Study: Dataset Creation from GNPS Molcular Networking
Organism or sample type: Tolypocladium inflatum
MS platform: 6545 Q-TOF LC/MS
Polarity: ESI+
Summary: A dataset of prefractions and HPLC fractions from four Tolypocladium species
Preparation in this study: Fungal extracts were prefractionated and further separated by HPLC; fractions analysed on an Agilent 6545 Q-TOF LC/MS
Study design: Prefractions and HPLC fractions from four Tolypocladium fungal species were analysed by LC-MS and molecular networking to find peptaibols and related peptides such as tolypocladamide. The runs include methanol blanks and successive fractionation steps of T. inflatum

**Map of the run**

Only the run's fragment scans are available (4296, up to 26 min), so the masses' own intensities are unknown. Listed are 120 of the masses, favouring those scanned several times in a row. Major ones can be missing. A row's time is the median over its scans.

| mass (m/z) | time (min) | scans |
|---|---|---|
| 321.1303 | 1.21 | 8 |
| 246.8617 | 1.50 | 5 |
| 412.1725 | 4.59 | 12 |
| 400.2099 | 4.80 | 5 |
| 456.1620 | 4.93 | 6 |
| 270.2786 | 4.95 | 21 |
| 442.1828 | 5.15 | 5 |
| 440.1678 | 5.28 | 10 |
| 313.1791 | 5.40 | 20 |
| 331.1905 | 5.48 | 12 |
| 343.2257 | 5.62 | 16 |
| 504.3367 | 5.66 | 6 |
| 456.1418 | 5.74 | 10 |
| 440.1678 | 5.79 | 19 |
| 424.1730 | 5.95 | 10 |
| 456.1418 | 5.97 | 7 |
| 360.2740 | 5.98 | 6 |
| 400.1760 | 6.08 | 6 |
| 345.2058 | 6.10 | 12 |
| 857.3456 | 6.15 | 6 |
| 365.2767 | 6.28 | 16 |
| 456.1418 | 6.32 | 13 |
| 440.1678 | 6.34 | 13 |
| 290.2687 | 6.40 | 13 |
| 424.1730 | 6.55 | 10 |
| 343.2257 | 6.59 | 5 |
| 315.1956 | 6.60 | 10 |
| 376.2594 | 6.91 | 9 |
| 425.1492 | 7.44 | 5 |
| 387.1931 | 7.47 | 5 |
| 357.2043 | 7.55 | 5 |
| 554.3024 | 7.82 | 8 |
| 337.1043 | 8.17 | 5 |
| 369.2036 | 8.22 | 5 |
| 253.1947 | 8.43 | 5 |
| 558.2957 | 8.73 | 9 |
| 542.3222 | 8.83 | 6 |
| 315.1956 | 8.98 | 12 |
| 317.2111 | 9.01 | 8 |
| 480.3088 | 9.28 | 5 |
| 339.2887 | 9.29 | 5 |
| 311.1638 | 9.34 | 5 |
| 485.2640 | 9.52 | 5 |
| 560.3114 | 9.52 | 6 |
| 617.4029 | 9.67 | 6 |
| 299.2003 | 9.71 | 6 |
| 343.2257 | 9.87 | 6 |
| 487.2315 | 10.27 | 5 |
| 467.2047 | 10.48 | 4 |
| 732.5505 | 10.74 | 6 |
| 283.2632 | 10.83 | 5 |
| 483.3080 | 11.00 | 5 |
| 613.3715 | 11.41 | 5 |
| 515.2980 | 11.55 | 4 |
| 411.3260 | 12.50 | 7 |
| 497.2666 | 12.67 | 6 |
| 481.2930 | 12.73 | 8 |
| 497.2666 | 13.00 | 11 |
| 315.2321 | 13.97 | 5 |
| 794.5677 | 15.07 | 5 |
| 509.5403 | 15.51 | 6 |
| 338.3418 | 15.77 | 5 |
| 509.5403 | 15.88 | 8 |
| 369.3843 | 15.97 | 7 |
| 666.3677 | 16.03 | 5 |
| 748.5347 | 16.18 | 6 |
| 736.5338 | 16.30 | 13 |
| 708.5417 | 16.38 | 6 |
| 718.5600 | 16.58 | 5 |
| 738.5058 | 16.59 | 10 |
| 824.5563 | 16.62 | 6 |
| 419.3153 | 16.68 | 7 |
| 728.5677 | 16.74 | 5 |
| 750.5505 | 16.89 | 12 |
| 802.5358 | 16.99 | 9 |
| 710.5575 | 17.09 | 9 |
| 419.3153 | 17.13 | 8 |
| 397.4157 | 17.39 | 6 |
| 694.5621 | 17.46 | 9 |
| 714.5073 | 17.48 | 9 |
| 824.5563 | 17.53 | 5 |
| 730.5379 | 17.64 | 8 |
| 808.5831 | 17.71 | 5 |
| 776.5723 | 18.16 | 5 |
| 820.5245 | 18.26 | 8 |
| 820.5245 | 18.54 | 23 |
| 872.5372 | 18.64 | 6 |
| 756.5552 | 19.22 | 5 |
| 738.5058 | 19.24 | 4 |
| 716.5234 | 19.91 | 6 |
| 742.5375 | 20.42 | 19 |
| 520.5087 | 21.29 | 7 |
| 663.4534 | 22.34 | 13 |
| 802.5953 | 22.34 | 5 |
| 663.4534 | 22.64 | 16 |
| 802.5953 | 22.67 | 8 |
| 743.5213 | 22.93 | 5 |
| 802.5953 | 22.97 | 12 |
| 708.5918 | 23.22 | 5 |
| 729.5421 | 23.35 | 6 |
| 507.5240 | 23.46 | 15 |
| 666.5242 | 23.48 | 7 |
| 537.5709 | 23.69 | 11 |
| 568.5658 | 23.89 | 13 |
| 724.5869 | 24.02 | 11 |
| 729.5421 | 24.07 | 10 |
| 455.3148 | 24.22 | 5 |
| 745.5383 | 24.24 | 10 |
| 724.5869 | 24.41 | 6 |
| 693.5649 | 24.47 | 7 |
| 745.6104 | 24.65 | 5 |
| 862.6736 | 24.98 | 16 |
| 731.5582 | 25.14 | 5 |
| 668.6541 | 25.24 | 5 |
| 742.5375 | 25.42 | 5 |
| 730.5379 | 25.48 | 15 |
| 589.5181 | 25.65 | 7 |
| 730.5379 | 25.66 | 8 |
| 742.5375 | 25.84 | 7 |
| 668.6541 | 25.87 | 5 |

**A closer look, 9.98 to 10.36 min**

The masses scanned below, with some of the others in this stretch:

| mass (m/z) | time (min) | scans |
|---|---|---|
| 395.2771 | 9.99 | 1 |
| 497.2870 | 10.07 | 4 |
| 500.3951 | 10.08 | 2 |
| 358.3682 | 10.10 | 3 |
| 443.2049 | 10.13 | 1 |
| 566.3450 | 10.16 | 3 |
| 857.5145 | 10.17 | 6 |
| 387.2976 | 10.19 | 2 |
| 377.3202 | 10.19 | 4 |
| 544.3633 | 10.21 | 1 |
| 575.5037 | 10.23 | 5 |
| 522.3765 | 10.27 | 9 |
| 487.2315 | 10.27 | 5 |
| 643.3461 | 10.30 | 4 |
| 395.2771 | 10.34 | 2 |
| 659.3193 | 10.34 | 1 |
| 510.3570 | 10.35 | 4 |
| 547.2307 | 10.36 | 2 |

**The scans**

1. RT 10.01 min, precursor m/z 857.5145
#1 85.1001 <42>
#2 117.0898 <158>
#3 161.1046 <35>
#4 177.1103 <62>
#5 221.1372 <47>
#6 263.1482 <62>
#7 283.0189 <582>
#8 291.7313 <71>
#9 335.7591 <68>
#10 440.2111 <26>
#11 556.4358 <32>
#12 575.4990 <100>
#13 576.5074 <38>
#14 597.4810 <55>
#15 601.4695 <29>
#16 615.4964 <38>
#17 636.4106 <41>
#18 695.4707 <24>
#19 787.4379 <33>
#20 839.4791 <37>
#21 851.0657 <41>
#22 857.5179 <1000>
C43H79NaO13P+; most likely C43H79O13P as [M+Na]+. No structure assigned. Likely class: Glycerophospholipids.
Annotated peaks: 857.5179: C43H79NaO13P+ (precursor); 787.4379: C38H69NaO13P+; 575.4990: C35H68NaO4+; 283.0189: C6H13NaO9P+; 263.1482: C12H23O6+

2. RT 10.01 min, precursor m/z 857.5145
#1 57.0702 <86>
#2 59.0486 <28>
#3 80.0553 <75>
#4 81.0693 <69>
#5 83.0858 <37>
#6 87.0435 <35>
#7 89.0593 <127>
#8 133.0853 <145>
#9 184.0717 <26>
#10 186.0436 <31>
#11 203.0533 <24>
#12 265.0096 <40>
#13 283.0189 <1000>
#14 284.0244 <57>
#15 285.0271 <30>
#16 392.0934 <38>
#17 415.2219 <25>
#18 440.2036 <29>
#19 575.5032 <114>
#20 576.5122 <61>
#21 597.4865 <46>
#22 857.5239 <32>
C43H79NaO13P+; most likely C43H79O13P as [M+Na]+. No structure assigned. Likely class: Glycerophospholipids.
Annotated peaks: 857.5239: C43H79NaO13P+ (precursor); 575.5032: C37H67O4+; 283.0189: C6H13NaO9P+; 133.0853: C6H13O3+; 89.0593: C4H9O2+; 81.0693: C6H9+; 57.0702: C4H9+

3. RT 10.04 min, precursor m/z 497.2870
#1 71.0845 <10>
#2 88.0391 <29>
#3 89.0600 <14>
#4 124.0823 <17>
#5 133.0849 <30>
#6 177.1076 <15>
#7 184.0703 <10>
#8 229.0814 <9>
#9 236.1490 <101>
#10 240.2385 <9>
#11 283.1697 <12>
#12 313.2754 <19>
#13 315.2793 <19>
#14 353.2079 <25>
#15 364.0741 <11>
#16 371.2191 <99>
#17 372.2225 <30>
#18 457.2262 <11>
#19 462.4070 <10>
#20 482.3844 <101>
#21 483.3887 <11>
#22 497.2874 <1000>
Small ions: 89.0600 C4H9O2+, 88.0391 C3H6NO2+.

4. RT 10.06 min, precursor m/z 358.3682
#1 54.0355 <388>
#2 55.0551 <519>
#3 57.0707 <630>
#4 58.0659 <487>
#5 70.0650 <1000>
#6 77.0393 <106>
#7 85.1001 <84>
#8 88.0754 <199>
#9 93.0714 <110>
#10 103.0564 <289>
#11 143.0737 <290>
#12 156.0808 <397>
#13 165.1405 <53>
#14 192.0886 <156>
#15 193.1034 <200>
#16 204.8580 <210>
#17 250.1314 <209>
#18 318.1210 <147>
C22H48NO2+; most likely C22H47NO2 as [M+H]+. No structure assigned.
Annotated peaks: 88.0754: C4H10NO+; 70.0650: C4H8N+; 58.0659: C3H8N+; 57.0707: C4H9+; 55.0551: C4H7+
Possible structures (probability): Stearyldiethanolamine, CCCCCCCCCCCCCCCCCCN(CCO)CCO as [M+H]+ (0.23); Butyl stearate, CCCCCCCCCCCCCCCCCC(=O)OCCCC as [M+NH4]+ (0.04); dodecyl decanoate, CCCCCCCCCCCCOC(=O)CCCCCCCCC as [M+NH4]+ (0.03); not listed (0.70)

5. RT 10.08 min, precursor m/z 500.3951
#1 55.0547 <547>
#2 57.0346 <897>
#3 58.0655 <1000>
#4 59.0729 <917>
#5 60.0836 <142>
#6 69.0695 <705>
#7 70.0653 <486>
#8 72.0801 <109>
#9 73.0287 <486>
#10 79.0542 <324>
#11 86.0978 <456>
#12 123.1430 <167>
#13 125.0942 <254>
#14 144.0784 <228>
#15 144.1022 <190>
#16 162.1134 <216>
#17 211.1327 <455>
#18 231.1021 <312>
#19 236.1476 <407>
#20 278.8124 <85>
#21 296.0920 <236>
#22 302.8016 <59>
Ion formula probably C28H54NO6+.
Annotated peaks: 231.1021: C14H15O3+; 211.1327: C12H19O3+; 162.1134: C7H16NO3+; 144.1022: C7H14NO2+; 79.0542: C6H7+; 73.0287: C3H5O2+; 72.0801: C4H10N+; 70.0653: C4H8N+; 69.0695: C5H9+; 58.0655: C3H8N+; 55.0547: C4H7+

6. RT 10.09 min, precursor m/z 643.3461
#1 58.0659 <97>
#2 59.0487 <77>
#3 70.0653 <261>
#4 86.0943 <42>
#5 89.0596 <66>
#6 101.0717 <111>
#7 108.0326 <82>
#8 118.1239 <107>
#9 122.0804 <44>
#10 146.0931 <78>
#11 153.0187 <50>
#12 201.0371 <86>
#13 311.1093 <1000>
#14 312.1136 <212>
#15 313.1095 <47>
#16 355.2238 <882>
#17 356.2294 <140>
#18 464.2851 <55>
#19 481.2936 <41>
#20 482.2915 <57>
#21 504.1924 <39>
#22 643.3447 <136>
Small ions: 89.0596 C4H9O2+, 70.0653 C4H8N+, 59.0487 C3H7O+. Often a marker: 70.0653 (proline immonium); isomers are possible.

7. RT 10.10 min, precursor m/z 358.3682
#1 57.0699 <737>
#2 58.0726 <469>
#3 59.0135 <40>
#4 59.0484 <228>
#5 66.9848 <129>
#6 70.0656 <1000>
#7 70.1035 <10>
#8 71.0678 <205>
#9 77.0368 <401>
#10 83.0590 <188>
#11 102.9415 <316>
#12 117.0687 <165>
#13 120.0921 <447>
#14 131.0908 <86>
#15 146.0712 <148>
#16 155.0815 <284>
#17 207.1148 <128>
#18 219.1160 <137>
The ion is C22H48NO2+.

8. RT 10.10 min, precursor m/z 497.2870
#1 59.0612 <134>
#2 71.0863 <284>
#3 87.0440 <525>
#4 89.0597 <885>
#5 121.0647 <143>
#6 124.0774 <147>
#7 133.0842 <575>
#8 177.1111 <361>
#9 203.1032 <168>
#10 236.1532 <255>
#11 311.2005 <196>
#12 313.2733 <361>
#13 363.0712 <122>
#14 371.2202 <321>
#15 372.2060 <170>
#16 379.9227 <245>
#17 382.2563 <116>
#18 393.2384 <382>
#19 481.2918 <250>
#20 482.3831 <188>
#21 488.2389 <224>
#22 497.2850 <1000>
Small ions: 121.0647 C8H9O+, 89.0597 C4H9O2+, 87.0440 C4H7O2+. Often a marker: 89.0597 (polyethylene glycol unit); isomers are possible.

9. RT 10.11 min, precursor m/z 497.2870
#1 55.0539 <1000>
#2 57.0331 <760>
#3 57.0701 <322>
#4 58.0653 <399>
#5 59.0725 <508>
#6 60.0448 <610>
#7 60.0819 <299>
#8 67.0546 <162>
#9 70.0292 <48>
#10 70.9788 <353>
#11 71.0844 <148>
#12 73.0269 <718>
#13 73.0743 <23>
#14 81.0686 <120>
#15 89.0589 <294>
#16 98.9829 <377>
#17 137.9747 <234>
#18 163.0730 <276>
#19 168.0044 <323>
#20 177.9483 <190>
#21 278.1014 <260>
Small ions: 67.0546 C5H7+, 60.0448 C2H6NO+, 58.0653 C3H8N+, 57.0701 C4H9+, 57.0331 C3H5O+, 55.0539 C4H7+.

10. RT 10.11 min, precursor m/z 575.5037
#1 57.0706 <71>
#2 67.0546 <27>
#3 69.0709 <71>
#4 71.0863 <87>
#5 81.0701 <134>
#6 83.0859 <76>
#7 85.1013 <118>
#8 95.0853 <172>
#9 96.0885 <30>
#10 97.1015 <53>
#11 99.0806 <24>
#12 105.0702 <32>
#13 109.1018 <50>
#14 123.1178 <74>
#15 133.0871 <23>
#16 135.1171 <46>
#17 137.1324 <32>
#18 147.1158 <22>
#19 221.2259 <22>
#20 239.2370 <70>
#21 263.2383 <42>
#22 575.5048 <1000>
C37H67O4+; most likely C37H68O5 as [M+H-H2O]+. No structure assigned. Likely class: Glycerolipids.
Annotated peaks: 575.5048: C37H67O4+ (precursor); 239.2370: C16H31O+; 221.2259: C16H29+; 147.1158: C11H15+; 137.1324: C10H17+; 135.1171: C10H15+; 109.1018: C8H13+; 105.0702: C8H9+; 99.0806: C6H11O+; 97.1015: C7H13+; 95.0853: C7H11+; 85.1013: C6H13+; 83.0859: C6H11+; 81.0701: C6H9+; 71.0863: C5H11+; 67.0546: C5H7+; 57.0706: C4H9+

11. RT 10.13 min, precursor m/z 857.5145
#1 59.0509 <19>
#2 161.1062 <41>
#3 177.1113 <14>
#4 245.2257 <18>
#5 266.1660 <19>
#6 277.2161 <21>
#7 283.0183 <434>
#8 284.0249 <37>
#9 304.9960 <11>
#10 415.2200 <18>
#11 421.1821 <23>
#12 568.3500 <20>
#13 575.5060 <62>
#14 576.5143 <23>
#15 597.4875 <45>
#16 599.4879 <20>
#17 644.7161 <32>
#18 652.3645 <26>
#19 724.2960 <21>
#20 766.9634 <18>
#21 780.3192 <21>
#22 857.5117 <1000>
C43H79NaO13P+; most likely C43H79O13P as [M+Na]+. No structure assigned. Likely class: Glycerophospholipids.
Annotated peaks: 857.5117: C43H79NaO13P+ (precursor); 599.4879: C35H67O7+; 597.4875: C39H65O4+; 283.0183: C6H13NaO9P+; 277.2161: C18H29O2+; 245.2257: C18H29+

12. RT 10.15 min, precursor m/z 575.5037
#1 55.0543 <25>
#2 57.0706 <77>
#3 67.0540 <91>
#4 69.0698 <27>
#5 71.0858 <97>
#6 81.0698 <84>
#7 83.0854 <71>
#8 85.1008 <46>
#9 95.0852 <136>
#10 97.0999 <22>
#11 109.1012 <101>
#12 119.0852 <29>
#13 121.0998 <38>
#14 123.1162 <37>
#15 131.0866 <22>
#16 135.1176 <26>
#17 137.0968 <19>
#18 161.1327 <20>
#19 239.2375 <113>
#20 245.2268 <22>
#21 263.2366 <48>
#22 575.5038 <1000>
C37H67O4+; most likely C37H68O5 as [M+H-H2O]+. No structure assigned.
Annotated peaks: 575.5038: C37H67O4+ (precursor); 263.2366: C18H31O+; 245.2268: C18H29+; 239.2375: C16H31O+; 161.1327: C12H17+; 137.0968: C9H13O+; 135.1176: C10H15+; 123.1162: C9H15+; 119.0852: C9H11+; 109.1012: C8H13+; 95.0852: C7H11+; 85.1008: C6H13+; 83.0854: C6H11+; 81.0698: C6H9+; 71.0858: C5H11+; 69.0698: C5H9+; 67.0540: C5H7+; 57.0706: C4H9+; 55.0543: C4H7+

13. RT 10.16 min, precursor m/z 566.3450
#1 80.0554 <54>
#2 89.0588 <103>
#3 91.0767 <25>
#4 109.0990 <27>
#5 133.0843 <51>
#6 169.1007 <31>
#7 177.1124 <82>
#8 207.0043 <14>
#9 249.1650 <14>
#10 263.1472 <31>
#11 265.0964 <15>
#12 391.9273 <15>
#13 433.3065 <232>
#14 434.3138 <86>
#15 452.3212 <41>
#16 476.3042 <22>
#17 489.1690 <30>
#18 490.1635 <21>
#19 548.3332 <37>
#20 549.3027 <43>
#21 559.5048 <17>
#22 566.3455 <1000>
Ion formula probably C32H49NNaO6+. Another ion of the same compound would help confirm this.
Annotated peaks: 566.3455: C32H49NNaO6+ (precursor); 548.3332: C32H47NNaO5+; 433.3065: C28H42NaO2+; 169.1007: C13H13+

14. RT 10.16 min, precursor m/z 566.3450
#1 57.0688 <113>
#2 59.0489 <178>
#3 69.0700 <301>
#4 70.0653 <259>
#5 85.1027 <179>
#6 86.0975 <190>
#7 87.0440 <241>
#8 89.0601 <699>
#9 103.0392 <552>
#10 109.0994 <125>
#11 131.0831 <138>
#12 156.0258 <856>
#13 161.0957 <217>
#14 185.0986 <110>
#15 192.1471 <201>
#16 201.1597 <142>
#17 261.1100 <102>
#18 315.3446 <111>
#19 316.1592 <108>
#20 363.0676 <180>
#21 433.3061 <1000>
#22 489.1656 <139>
Ion formula probably C32H49NNaO6+. Another ion of the same compound would help confirm this.
Annotated peaks: 433.3061: C28H42NaO2+; 261.1100: C13H18NaO4+; 161.0957: C11H13O+; 156.0258: C4H7NNaO4+; 103.0392: C4H7O3+; 87.0440: C4H7O2+; 70.0653: C4H8N+; 69.0700: C5H9+; 59.0489: C3H7O+

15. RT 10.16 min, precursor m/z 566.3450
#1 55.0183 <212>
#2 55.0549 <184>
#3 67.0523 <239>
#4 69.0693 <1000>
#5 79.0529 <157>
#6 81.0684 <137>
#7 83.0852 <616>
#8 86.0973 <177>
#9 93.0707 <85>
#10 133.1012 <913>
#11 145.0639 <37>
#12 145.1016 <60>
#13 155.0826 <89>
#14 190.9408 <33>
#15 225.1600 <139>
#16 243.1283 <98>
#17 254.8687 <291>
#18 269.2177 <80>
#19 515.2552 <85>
Ion formula probably C32H49NNaO6+. Another ion of the same compound would help confirm this.
Annotated peaks: 145.1016: C11H13+; 133.1012: C10H13+; 93.0707: C7H9+; 86.0973: C5H12N+; 83.0852: C6H11+; 69.0693: C5H9+; 55.0549: C4H7+; 55.0183: C3H3O+

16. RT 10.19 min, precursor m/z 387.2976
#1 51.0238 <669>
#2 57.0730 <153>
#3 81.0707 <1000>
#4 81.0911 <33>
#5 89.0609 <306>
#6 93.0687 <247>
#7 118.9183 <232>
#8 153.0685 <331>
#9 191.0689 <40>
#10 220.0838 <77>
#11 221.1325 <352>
Ion formula probably C22H40N2NaO2+. Another ion of the same compound would help confirm this.
Annotated peaks: 81.0707: C6H9+; 51.0238: C4H3+

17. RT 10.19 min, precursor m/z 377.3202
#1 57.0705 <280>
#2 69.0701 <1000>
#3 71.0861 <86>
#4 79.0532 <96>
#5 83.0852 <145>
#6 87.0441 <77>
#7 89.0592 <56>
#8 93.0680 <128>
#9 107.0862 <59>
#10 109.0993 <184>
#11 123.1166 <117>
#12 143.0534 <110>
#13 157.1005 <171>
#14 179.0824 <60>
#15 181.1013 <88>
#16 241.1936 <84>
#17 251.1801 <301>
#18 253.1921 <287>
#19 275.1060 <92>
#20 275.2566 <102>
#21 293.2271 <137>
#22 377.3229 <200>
The ion is C28H41+.
Annotated peaks: 377.3229: C28H41+ (precursor); 293.2271: C22H29+; 251.1801: C19H23+; 181.1013: C14H13+; 157.1005: C12H13+; 123.1166: C9H15+; 107.0862: C8H11+; 83.0852: C6H11+; 79.0532: C6H7+; 71.0861: C5H11+; 69.0701: C5H9+; 57.0705: C4H9+

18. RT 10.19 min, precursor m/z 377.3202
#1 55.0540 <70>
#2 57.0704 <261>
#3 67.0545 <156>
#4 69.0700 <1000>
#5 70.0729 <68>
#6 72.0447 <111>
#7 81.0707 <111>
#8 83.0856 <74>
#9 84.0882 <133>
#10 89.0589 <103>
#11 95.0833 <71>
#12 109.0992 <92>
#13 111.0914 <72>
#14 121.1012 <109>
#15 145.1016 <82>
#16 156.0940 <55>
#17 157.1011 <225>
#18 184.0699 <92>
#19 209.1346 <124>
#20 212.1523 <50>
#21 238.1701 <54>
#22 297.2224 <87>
Ion formula probably C28H41+.
Annotated peaks: 157.1011: C12H13+; 145.1016: C11H13+; 121.1012: C9H13+; 83.0856: C6H11+; 81.0707: C6H9+; 69.0700: C5H9+; 67.0545: C5H7+; 57.0704: C4H9+; 55.0540: C4H7+

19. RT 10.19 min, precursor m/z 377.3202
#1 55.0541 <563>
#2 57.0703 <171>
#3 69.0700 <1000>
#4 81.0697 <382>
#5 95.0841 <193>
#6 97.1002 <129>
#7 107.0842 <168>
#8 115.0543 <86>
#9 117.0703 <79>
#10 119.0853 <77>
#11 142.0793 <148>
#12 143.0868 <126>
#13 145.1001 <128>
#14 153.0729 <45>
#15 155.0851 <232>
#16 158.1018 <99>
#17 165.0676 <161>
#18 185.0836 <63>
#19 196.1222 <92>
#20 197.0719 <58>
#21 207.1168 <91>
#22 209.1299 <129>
Ion formula probably C28H41+.
Annotated peaks: 207.1168: C16H15+; 155.0851: C12H11+; 119.0853: C9H11+; 117.0703: C9H9+; 115.0543: C9H7+; 97.1002: C7H13+; 81.0697: C6H9+; 69.0700: C5H9+; 57.0703: C4H9+; 55.0541: C4H7+

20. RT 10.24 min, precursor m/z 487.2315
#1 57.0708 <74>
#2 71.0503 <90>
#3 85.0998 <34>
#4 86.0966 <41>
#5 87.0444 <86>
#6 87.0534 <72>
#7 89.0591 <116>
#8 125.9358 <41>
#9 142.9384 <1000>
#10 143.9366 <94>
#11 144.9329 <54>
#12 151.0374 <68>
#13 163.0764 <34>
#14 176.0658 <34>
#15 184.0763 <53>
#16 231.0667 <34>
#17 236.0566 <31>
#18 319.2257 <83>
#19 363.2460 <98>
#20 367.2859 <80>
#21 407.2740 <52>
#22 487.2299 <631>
Small ions: 89.0591 C4H9O2+, 87.0444 C4H7O2+.

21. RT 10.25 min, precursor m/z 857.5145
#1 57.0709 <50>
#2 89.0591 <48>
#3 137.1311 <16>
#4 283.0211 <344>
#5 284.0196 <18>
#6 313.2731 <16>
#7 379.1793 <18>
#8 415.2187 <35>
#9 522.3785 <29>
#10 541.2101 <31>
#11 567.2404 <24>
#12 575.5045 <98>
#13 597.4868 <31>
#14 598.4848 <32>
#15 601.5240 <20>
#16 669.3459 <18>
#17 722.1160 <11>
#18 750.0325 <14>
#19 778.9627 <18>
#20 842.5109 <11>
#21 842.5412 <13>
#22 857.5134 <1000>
C43H79NaO13P+; most likely C43H79O13P as [M+Na]+. No structure assigned. Likely class: Glycerophospholipids.
Annotated peaks: 857.5134: C43H79NaO13P+ (precursor); 575.5045: C37H67O4+; 313.2731: C19H37O3+; 89.0591: C4H9O2+

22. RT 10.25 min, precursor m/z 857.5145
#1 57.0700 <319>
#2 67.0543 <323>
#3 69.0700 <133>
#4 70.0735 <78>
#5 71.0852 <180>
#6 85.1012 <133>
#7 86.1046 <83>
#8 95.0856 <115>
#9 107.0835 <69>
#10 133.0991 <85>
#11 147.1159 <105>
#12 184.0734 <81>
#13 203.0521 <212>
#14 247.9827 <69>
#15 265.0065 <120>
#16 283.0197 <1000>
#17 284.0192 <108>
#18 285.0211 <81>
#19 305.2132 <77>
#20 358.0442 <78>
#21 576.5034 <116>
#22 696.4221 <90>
C43H79NaO13P+; most likely C43H79O13P as [M+Na]+. No structure assigned. Likely class: Glycerophospholipids.
Annotated peaks: 283.0197: C6H13NaO9P+; 203.0521: C6H12NaO6+; 147.1159: C11H15+; 95.0856: C7H11+; 85.1012: C6H13+; 71.0852: C5H11+; 69.0700: C5H9+; 67.0543: C5H7+; 57.0700: C4H9+

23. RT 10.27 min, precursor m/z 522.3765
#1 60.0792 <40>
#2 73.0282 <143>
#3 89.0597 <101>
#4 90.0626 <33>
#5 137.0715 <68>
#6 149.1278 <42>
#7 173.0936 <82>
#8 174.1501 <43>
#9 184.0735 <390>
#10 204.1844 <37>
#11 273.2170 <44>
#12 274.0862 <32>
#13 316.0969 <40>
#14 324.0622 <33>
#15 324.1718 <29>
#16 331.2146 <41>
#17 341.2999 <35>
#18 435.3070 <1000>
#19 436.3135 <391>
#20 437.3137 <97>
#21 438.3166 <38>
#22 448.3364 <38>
Small ions: 137.0715 C7H9N2O+, 89.0597 C4H9O2+, 73.0282 C3H5O2+.

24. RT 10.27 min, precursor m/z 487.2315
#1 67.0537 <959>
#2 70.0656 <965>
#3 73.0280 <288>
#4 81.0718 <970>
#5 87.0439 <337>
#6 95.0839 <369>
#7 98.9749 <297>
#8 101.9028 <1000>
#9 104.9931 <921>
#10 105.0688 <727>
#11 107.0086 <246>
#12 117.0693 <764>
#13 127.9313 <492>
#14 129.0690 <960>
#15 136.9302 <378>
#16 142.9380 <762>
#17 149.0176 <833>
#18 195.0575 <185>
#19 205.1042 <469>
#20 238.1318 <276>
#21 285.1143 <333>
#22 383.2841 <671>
Small ions: 117.0693 C9H9+, 87.0439 C4H7O2+, 73.0280 C3H5O2+, 70.0656 C4H8N+, 67.0537 C5H7+. Often a marker: 70.0656 (proline immonium); isomers are possible.

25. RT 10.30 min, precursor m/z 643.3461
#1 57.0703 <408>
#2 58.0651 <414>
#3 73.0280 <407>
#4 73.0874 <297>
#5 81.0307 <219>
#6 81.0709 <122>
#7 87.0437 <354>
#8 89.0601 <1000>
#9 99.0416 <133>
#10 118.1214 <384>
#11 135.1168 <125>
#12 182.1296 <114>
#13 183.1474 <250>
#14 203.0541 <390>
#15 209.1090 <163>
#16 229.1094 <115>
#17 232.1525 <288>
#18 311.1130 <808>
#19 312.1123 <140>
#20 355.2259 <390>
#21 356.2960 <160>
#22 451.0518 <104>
Ion formula probably C34H52NaO10+.
Annotated peaks: 355.2259: C23H31O3+; 311.1130: C15H19O7+; 203.0541: C8H11O6+; 135.1168: C10H15+; 99.0416: C3H8NaO2+; 87.0437: C4H7O2+; 81.0307: C3H6NaO+; 73.0280: C3H5O2+; 57.0703: C4H9+

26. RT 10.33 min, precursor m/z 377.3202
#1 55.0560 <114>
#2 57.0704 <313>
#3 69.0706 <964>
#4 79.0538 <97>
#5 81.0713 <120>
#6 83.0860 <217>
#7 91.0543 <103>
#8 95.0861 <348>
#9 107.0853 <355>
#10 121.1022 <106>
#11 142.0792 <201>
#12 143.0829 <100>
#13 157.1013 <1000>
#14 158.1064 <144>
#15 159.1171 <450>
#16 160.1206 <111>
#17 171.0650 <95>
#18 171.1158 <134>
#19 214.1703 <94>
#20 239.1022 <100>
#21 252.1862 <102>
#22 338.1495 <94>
The ion is C28H41+.
Annotated peaks: 159.1171: C12H15+; 157.1013: C12H13+; 107.0853: C8H11+; 95.0861: C7H11+; 91.0543: C7H7+; 83.0860: C6H11+; 79.0538: C6H7+; 69.0706: C5H9+; 57.0704: C4H9+

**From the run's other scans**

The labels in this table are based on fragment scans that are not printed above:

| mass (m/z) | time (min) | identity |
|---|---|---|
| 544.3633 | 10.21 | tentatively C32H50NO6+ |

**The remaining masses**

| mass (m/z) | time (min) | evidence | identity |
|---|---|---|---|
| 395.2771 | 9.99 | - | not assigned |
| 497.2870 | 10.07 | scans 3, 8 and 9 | not assigned |
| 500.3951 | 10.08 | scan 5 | tentatively C28H54NO6+ |
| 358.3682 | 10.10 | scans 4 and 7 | probably C22H47NO2 [M+H]+ |
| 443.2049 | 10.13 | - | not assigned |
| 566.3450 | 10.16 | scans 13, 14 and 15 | tentatively C32H49NNaO6+ |
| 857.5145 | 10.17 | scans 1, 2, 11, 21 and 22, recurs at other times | probably C43H79O13P [M+Na]+ (perhaps background, or a peak's tail) |
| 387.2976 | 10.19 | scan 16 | tentatively C22H40N2NaO2+ |
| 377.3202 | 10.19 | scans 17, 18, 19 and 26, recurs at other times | C28H41+ (perhaps background, or a peak's tail) |
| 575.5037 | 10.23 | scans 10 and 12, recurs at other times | probably C37H68O5 [M+H-H2O]+ (perhaps background, or a peak's tail) |
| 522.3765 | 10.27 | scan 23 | not assigned |
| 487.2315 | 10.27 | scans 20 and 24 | not assigned |
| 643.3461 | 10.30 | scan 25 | tentatively C34H52NaO10+ |
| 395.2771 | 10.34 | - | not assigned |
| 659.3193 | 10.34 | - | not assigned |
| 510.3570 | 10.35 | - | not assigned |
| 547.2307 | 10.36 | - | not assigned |